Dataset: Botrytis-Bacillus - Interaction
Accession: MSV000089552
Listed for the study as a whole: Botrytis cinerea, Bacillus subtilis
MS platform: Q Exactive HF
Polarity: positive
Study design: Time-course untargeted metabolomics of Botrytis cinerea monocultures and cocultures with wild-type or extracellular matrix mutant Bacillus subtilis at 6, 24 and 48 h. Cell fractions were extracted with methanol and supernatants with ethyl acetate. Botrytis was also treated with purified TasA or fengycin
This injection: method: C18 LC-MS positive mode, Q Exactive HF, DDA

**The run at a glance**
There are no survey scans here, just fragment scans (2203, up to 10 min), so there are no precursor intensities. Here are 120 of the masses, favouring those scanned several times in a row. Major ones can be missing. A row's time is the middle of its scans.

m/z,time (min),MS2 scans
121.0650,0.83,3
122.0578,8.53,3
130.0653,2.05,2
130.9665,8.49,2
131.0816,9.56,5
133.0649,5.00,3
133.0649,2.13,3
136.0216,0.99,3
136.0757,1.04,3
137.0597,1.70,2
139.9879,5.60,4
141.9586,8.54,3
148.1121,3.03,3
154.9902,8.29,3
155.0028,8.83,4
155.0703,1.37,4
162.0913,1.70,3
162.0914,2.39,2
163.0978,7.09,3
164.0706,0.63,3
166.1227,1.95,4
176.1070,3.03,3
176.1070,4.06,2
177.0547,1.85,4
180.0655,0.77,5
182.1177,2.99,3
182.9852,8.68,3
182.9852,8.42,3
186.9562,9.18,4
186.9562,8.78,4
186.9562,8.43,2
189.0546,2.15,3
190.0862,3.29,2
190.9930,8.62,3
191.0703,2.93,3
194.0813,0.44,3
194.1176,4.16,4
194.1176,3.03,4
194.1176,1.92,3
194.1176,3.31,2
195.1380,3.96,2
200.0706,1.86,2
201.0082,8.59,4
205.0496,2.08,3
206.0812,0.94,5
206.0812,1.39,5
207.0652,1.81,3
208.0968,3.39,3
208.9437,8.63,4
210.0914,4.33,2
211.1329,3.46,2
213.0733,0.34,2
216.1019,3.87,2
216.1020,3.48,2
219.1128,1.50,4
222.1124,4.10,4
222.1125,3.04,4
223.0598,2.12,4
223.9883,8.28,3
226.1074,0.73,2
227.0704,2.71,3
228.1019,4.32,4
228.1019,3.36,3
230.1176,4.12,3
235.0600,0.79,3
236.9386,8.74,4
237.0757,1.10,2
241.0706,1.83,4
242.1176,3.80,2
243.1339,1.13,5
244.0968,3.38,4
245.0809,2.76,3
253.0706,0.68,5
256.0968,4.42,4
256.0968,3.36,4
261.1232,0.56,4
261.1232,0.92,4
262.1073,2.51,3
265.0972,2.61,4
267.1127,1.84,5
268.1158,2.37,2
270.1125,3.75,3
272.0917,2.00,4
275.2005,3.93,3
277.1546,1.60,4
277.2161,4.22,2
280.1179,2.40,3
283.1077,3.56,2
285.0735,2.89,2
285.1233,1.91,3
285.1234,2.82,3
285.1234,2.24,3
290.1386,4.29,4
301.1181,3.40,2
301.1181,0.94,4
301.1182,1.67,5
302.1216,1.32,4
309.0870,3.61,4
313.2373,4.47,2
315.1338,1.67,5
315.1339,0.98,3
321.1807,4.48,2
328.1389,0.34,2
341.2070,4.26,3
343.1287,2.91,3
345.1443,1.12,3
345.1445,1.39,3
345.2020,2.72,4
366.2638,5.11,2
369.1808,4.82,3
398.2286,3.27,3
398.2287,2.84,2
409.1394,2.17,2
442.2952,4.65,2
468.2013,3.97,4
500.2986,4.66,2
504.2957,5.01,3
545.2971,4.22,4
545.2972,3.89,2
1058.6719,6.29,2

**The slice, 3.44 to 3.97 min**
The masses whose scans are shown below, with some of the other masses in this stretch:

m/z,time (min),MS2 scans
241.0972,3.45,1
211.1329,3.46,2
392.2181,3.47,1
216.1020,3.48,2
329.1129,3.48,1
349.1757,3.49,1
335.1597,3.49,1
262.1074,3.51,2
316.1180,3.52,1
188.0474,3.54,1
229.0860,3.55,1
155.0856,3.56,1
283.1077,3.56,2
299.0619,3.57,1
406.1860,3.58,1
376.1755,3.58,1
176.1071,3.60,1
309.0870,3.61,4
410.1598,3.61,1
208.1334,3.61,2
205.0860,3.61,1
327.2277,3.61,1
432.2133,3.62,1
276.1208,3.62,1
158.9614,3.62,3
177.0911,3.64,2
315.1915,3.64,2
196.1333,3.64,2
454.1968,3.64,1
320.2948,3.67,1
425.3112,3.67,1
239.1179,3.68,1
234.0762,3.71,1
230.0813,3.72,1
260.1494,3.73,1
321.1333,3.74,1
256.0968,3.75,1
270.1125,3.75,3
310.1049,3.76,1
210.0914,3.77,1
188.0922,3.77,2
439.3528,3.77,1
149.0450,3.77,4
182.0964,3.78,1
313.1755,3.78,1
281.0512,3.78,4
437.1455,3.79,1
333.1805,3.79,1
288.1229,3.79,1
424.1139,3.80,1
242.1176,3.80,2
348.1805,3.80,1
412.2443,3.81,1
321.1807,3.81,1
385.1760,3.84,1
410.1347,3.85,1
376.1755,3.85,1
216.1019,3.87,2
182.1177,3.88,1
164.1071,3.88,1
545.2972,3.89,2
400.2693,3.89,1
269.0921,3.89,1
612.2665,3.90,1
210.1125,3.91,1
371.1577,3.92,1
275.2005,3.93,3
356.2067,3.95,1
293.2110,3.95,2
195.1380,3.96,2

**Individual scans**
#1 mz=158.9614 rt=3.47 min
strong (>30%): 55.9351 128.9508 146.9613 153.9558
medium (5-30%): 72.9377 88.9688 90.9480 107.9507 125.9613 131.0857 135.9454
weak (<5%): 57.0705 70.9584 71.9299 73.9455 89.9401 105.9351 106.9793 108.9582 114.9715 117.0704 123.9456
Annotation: Likely salt cluster ion.

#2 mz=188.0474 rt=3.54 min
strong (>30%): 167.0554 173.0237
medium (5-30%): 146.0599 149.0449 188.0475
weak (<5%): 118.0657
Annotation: Likely siloxane background ion.

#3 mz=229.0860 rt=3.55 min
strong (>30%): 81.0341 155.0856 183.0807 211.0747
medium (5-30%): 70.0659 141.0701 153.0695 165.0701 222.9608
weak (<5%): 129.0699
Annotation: C14H13O3+; most likely C14H12O3 as [M+H]+. No structure assigned.
Fragment ions: 81.0341 C5H5O+ loss of C9H8O2; 141.0701 C11H9+ loss of C3H4O3; 153.0695 C12H9+ loss of C2H4O3; 155.0856 C12H11+ loss of C2H2O3; 165.0701 C13H9+ loss of CH2O2 + H2O; 183.0807 C13H11O+ loss of CH2O2

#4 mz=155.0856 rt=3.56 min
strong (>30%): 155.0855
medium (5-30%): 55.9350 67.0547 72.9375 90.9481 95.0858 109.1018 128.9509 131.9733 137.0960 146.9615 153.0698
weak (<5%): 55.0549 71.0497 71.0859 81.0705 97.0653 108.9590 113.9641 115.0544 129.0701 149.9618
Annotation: The ion is C12H11+. Possibly formed in the source.

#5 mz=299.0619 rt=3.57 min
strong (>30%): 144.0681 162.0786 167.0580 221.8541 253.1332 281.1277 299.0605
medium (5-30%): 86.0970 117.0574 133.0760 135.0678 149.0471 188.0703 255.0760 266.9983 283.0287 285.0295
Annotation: Fragments with one fitting formula: 133.0760 C8H9N2+, 86.0970 C5H12N+. Often a marker: 86.0970 (leucine or isoleucine immonium); isomers are possible. No formula scored well. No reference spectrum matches.

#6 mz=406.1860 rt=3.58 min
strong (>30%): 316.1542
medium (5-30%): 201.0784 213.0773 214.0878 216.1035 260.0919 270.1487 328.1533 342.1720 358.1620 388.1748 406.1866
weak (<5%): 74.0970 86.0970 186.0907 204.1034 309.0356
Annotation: C21H28NO7+; most likely C21H27NO7 as [M+H]+. No structure assigned.
Fragment ions: 74.0970 C4H12N+; 86.0970 C5H12N+; 201.0784 C12H11NO2+•; 260.0919 C14H14NO4+ loss of C7H14O3; 270.1487 C17H20NO2+ loss of C4H8O5; 316.1542 C18H22NO4+ loss of C3H6O3; 406.1866 precursor

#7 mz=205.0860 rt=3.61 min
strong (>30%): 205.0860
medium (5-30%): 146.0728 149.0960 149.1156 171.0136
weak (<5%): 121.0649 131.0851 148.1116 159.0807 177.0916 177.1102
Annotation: Best ion formula, uncertain: C12H13O3+.
Fragment ions: 121.0649 C8H9O+ loss of C4H4O2; 131.0851 C10H11+ loss of C2H2O3; 146.0728 C10H10O+•; 149.0960 C10H13O+ loss of C2O2; 159.0807 C11H11O+ loss of CH2O2; 177.0916 C11H13O2+ loss of CO; 205.0860 precursor
Structure candidates for C12H12O3 [M+H]+, most likely first: 20% 4-hydroxy-3,6,7-trimethylchromen-2-one, Cc1cc2oc(=O)c(C)c(O)c2cc1C; 5% 7-ethyl-5-hydroxy-4-methylchromen-2-one, CCc1cc(O)c2c(C)cc(=O)oc2c1; 3% 7-hydroxy-3,4,6-trimethylchromen-2-one, Cc1cc2c(C)c(C)c(=O)oc2cc1O; 72% other

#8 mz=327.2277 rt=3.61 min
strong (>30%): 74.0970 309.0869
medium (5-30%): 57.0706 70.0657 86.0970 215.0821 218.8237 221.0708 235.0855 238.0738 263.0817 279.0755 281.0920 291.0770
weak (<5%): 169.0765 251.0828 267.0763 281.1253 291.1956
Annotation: Fragments with one fitting formula: 86.0970 C5H12N+, 74.0970 C4H12N+, 70.0657 C4H8N+. No formula scored well. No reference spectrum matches.

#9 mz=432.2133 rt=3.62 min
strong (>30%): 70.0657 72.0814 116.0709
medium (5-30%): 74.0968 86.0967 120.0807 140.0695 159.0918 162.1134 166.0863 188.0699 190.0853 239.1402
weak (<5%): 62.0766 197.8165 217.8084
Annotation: Best ion formula, uncertain: C22H30N3O6+.
Fragment ions: 70.0657 C4H8N+; 72.0814 C4H10N+; 74.0968 C4H12N+; 86.0967 C5H12N+; 116.0709 C5H10NO2+; 120.0807 C8H10N+; 159.0918 C10H11N2+; 162.1134 C7H16NO3+; 166.0863 C9H12NO2+; 239.1402 C12H19N2O3+ loss of C10H11NO3

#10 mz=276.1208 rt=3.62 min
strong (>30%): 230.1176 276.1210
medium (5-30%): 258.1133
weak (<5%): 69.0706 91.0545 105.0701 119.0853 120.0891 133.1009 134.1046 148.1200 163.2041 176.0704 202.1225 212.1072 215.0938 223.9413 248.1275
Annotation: Best ion formula, uncertain: C13H19NNaO4+. Another ion of the same compound would help confirm this.

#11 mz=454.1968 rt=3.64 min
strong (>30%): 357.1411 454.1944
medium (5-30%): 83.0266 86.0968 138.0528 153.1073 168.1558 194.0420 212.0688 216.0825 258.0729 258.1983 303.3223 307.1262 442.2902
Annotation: C22H29N3NaO6+; most likely C22H29N3O6 as [M+Na]+. No structure assigned.
Fragment ions: 86.0968 C5H12N+; 138.0528 C5H9NNaO2+; 212.0688 C11H11NNaO2+; 258.0729 C9H12N3O6+ loss of C13H17Na; 258.1983 C18H26O+•; 307.1262 C13H20N2NaO5+ loss of C9H9NO; 454.1944 precursor

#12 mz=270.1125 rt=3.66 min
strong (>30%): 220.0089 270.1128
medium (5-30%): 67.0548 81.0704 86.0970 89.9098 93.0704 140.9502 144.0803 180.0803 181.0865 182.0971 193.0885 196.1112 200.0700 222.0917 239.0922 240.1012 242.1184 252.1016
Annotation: The ion is C16H16NO3+.
Fragment ions: 67.0548 C5H7+; 81.0704 C6H9+ loss of C10H7NO3; 93.0704 C7H9+ loss of C9H7NO3; 144.0803 C10H10N+ loss of C6H6O3; 180.0803 C13H10N+ loss of C3H6O3; 181.0865 C10H13O3+ loss of C6H3N; 182.0971 C13H12N+ loss of C3H4O3; 193.0885 C14H11N+•; 200.0700 C12H10NO2+ loss of C4H6O; 222.0917 C15H12NO+ loss of CH4O2; 242.1184 C15H16NO2+ loss of CO; 252.1016 C16H14NO2+ loss of H2O; 270.1128 precursor

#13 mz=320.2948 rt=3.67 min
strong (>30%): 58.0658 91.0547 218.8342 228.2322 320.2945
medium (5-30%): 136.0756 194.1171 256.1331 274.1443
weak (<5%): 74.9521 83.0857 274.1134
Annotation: C21H38NO+; most likely C21H38NO as [M]+. No structure assigned. This scan alone may not settle the call.
Fragment ions: 58.0658 C3H8N+; 83.0857 C6H11+; 91.0547 C7H7+; 136.0756 C8H10NO+ loss of C13H28; 228.2322 C14H30NO+ loss of C7H8; 320.2945 precursor

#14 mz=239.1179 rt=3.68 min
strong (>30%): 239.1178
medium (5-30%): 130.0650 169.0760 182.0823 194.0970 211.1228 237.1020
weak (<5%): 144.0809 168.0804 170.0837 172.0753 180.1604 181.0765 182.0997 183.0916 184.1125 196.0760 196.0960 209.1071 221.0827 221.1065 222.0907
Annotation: C15H15N2O+; most likely C15H14N2O as [M+H]+. No structure assigned.
Fragment ions: 130.0650 C9H8N+ loss of C6H7NO; 144.0809 C10H10N+ loss of C5H5NO; 168.0804 C12H10N+ loss of C3H5NO; 169.0760 C11H9N2+ loss of C4H6O; 170.0837 C11H10N2+•; 172.0753 C11H10NO+ loss of C4H5N; 181.0765 C12H9N2+ loss of C3H6O; 183.0916 C12H11N2+ loss of C3H4O; 184.1125 C13H14N+ loss of C2HNO; 194.0970 C14H12N+ loss of CH3NO; 196.0760 C13H10NO+ loss of C2H5N; 209.1071 C14H13N2+ loss of CH2O; 211.1228 C14H15N2+ loss of CO; 239.1178 precursor
Structure candidates for C15H14N2O [M+H]+, most likely first: 8% C=C1CC2c3[nH]c4ccccc4c3CCN2C1=O; 3% 4,6,7,12-tetrahydro-3H-indolo[2,3-a]quinolizin-2-one, O=C1C=C2c3[nH]c4ccccc4c3CCN2CC1; 3% O=C1CCCC2c3nc4ccccc4cc3CN12 (in silico); 86% other

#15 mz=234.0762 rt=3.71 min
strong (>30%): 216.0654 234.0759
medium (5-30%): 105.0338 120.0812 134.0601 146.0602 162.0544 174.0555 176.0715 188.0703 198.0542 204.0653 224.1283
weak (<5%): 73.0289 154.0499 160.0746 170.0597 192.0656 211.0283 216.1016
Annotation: C12H12NO4+; most likely C12H11NO4 as [M+H]+. No structure assigned.
Fragment ions: 73.0289 C3H5O2+ loss of C9H7NO2; 105.0338 C7H5O+ loss of C5H7NO3; 120.0812 C8H10N+ loss of C4H2O4; 134.0601 C8H8NO+ loss of C4H4O3; 146.0602 C9H8NO+ loss of C3H4O3; 162.0544 C9H8NO2+ loss of C3H4O2; 170.0597 C11H8NO+ loss of CH2O2 + H2O; 174.0555 C10H8NO2+ loss of C2H4O2; 176.0715 C10H10NO2+ loss of C2H2O2; 188.0703 C11H10NO2+ loss of CH2O2; 204.0653 C11H10NO3+ loss of CH2O; 216.0654 C12H10NO3+ loss of H2O; 234.0759 precursor

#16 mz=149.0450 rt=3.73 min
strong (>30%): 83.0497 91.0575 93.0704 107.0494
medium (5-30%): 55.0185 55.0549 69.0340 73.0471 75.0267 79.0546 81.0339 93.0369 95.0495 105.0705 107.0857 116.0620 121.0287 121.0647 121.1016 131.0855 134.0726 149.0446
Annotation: Best ion formula, uncertain: C5H9O5+. Much of the strong signal is not assigned to this ion.

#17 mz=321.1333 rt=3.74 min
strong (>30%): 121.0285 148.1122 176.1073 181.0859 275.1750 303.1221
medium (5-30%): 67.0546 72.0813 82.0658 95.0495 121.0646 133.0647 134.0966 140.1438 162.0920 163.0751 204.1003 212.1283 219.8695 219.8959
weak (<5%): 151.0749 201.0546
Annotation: The ion is C17H21O6+.

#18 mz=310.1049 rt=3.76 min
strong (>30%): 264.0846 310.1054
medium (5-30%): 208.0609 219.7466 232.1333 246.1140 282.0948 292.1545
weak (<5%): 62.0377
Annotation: The ion is C16H17NNaO4+. Another ion of the same compound would help confirm this.

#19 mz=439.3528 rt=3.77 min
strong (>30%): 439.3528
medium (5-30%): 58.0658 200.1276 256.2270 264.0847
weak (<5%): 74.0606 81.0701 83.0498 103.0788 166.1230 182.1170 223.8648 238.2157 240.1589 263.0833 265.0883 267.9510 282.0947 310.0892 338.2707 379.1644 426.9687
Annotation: Tentatively CC1(C)CC2(CC(C)(C)N1)OC1(CCCCCCCCCCC1)N(CC(O)CO)C2=O (C25H46N2O4, [M+H]+). Likely class: Azaspirodecane derivatives.
Fragment ions: 58.0658 C3H8N+; 74.0606 C3H8NO+; 81.0701 C6H9+; 83.0498 C5H7O+; 166.1230 C10H16NO+; 182.1170 C10H16NO2+; 200.1276 C10H18NO3+; 256.2270 C15H30NO2+ loss of C10H17NO2; 338.2707 C20H36NO3+ loss of C5H11NO; 439.3528 precursor
Structure candidates for C25H46N2O4 [M+H]+, most likely first: 59% CC1(C)CC2(CC(C)(C)N1)OC1(CCCCCCCCCCC1)N(CC(O)CO)C2=O; 41% other

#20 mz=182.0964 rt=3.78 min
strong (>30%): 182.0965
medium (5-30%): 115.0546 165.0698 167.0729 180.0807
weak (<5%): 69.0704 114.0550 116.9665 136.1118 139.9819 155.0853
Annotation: The ion is C13H12N+.

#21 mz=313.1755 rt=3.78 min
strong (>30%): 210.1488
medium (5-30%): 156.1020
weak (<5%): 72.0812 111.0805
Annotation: Best ion formula, uncertain: C15H25N2O5+. Another ion of the same compound would help confirm this.
Fragment ions: 72.0812 C4H10N+; 156.1020 C8H14NO2+ loss of C7H11NO3; 210.1488 C12H20NO2+ loss of C3H5NO3

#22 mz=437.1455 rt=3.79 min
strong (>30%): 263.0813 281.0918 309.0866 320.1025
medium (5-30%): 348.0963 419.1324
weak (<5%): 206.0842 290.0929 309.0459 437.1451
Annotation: C22H21N4O6+; most likely C22H20N4O6 as [M+H]+. No structure assigned.

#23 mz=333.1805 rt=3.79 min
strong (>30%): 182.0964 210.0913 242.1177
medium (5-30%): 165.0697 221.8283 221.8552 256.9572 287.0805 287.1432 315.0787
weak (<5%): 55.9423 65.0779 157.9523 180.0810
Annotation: Best ion formula, uncertain: C18H25N2O4+.
Fragment ions: 165.0697 C13H9+; 180.0810 C13H10N+; 182.0964 C13H12N+ loss of C5H13NO4; 242.1177 C15H16NO2+ loss of C3H9NO2

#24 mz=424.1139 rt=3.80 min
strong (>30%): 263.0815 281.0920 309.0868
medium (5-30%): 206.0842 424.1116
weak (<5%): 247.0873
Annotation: C21H18N3O7+; most likely C21H17N3O7 as [M+H]+. No structure assigned.
Fragment ions: 263.0815 C16H11N2O2+ loss of C5H7NO5; 281.0920 C16H13N2O3+ loss of C5H5NO4; 309.0868 C17H13N2O4+ loss of C4H5NO3; 424.1116 precursor
Structure candidates for C21H17N3O7 [M+H]+, most likely first: 17% O=C(O)CC(NC(=O)c1cc2c([nH]c3ccccc32)c(-c2ccc(CO)o2)n1)C(=O)O (in silico); 83% other

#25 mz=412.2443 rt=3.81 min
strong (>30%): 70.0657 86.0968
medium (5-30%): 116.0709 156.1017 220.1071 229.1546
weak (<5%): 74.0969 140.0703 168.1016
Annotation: Tentatively CCCNC(=O)C1OC1C(=O)NC(C(=O)N1CCCC1C(=O)OCC)C(C)CC or a related isomer (C20H33N3O6, [M+H]+).
Fragment ions: 70.0657 C4H8N+; 74.0969 C4H12N+; 86.0968 C5H12N+; 116.0709 C5H10NO2+; 140.0703 C7H10NO2+; 156.1017 C8H14NO2+; 229.1546 C11H21N2O3+ loss of C9H13NO3

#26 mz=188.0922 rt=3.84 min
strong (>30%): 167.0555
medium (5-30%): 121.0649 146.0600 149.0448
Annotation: Likely siloxane background ion.

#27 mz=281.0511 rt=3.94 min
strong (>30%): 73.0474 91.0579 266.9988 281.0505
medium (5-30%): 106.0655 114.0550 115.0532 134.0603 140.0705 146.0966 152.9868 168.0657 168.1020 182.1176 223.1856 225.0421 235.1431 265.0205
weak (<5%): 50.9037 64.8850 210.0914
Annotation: Likely siloxane background ion.

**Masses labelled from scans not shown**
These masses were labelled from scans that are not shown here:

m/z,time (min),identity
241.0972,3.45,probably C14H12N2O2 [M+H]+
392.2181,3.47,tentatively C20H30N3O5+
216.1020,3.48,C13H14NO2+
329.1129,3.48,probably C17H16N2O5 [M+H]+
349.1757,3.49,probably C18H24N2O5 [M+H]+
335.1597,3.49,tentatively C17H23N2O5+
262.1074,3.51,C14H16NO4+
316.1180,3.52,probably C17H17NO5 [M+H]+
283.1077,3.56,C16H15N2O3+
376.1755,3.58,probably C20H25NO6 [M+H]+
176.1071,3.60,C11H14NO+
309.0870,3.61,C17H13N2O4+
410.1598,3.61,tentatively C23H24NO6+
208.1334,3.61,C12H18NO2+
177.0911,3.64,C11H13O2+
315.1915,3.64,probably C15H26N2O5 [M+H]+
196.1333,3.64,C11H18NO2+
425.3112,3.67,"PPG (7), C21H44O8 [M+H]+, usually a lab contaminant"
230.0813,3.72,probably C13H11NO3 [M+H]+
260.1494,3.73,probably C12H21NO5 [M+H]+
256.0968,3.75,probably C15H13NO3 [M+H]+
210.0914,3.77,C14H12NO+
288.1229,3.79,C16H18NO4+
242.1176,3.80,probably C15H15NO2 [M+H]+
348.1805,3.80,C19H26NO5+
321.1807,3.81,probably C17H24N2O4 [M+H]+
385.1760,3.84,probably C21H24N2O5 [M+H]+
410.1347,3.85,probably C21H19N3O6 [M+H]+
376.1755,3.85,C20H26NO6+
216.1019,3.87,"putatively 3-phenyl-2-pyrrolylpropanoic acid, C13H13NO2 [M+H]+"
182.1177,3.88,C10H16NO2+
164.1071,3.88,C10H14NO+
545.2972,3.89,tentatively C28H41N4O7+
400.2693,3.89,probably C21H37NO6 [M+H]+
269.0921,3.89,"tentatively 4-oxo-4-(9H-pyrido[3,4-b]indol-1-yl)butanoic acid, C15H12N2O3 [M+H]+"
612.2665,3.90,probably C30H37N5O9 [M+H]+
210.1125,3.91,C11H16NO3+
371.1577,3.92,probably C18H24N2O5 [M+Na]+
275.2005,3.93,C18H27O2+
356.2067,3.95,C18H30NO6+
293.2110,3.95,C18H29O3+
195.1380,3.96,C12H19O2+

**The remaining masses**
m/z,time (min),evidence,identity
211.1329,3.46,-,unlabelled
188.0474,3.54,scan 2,probably a siloxane background ion
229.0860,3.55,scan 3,probably C14H12O3 [M+H]+
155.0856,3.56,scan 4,probably C12H11+
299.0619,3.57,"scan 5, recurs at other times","unlabelled (perhaps background, or a peak's tail)"
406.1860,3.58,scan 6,probably C21H27NO7 [M+H]+
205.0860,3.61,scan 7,tentatively C12H13O3+
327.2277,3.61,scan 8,unlabelled
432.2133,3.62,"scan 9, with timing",probably [M+H]+ of the molecule that gives 454.1968 (C22H29N3O6)
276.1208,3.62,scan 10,tentatively C13H19NNaO4+
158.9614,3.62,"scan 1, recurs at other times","probably a salt cluster ion (perhaps background, or a peak's tail)"
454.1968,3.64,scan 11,probably C22H29N3O6 [M+Na]+
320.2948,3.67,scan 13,probably C21H38NO [M]+
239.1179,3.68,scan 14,probably C15H14N2O [M+H]+
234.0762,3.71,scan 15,probably C12H11NO4 [M+H]+
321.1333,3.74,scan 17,probably C17H21O6+
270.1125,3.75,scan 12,C16H16NO3+
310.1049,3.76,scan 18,probably C16H17NNaO4+
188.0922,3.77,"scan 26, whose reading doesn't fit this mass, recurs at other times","unlabelled (perhaps background, or a peak's tail)"
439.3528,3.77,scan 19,"tentatively CC1(C)CC2(CC(C)(C)N1)OC1(CCCCCCCCCCC1)N(CC(O)CO)C2=O, C25H46N2O4 [M+H]+, usually a lab contaminant"
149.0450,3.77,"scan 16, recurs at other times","tentatively C5H9O5+ (the spectrum may be mixed) (perhaps background, or a peak's tail)"
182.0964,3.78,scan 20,probably C13H12N+
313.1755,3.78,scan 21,tentatively C15H25N2O5+
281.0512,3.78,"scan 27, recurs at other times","probably a siloxane background ion (perhaps background, or a peak's tail)"
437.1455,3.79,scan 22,probably C22H20N4O6 [M+H]+
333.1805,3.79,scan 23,tentatively C18H25N2O4+
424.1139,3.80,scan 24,probably C21H17N3O7 [M+H]+
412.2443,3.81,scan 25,"tentatively CCCNC(=O)C1OC1C(=O)NC(C(=O)N1CCCC1C(=O)OCC)C(C)CC or an isomer, C20H33N3O6 [M+H]+"

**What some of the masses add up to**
- At 3.64 min, 2 masses probably come from one molecule, C22H29N3O6: 454.1968 [M+Na]+ and 432.2133 [M+H]+.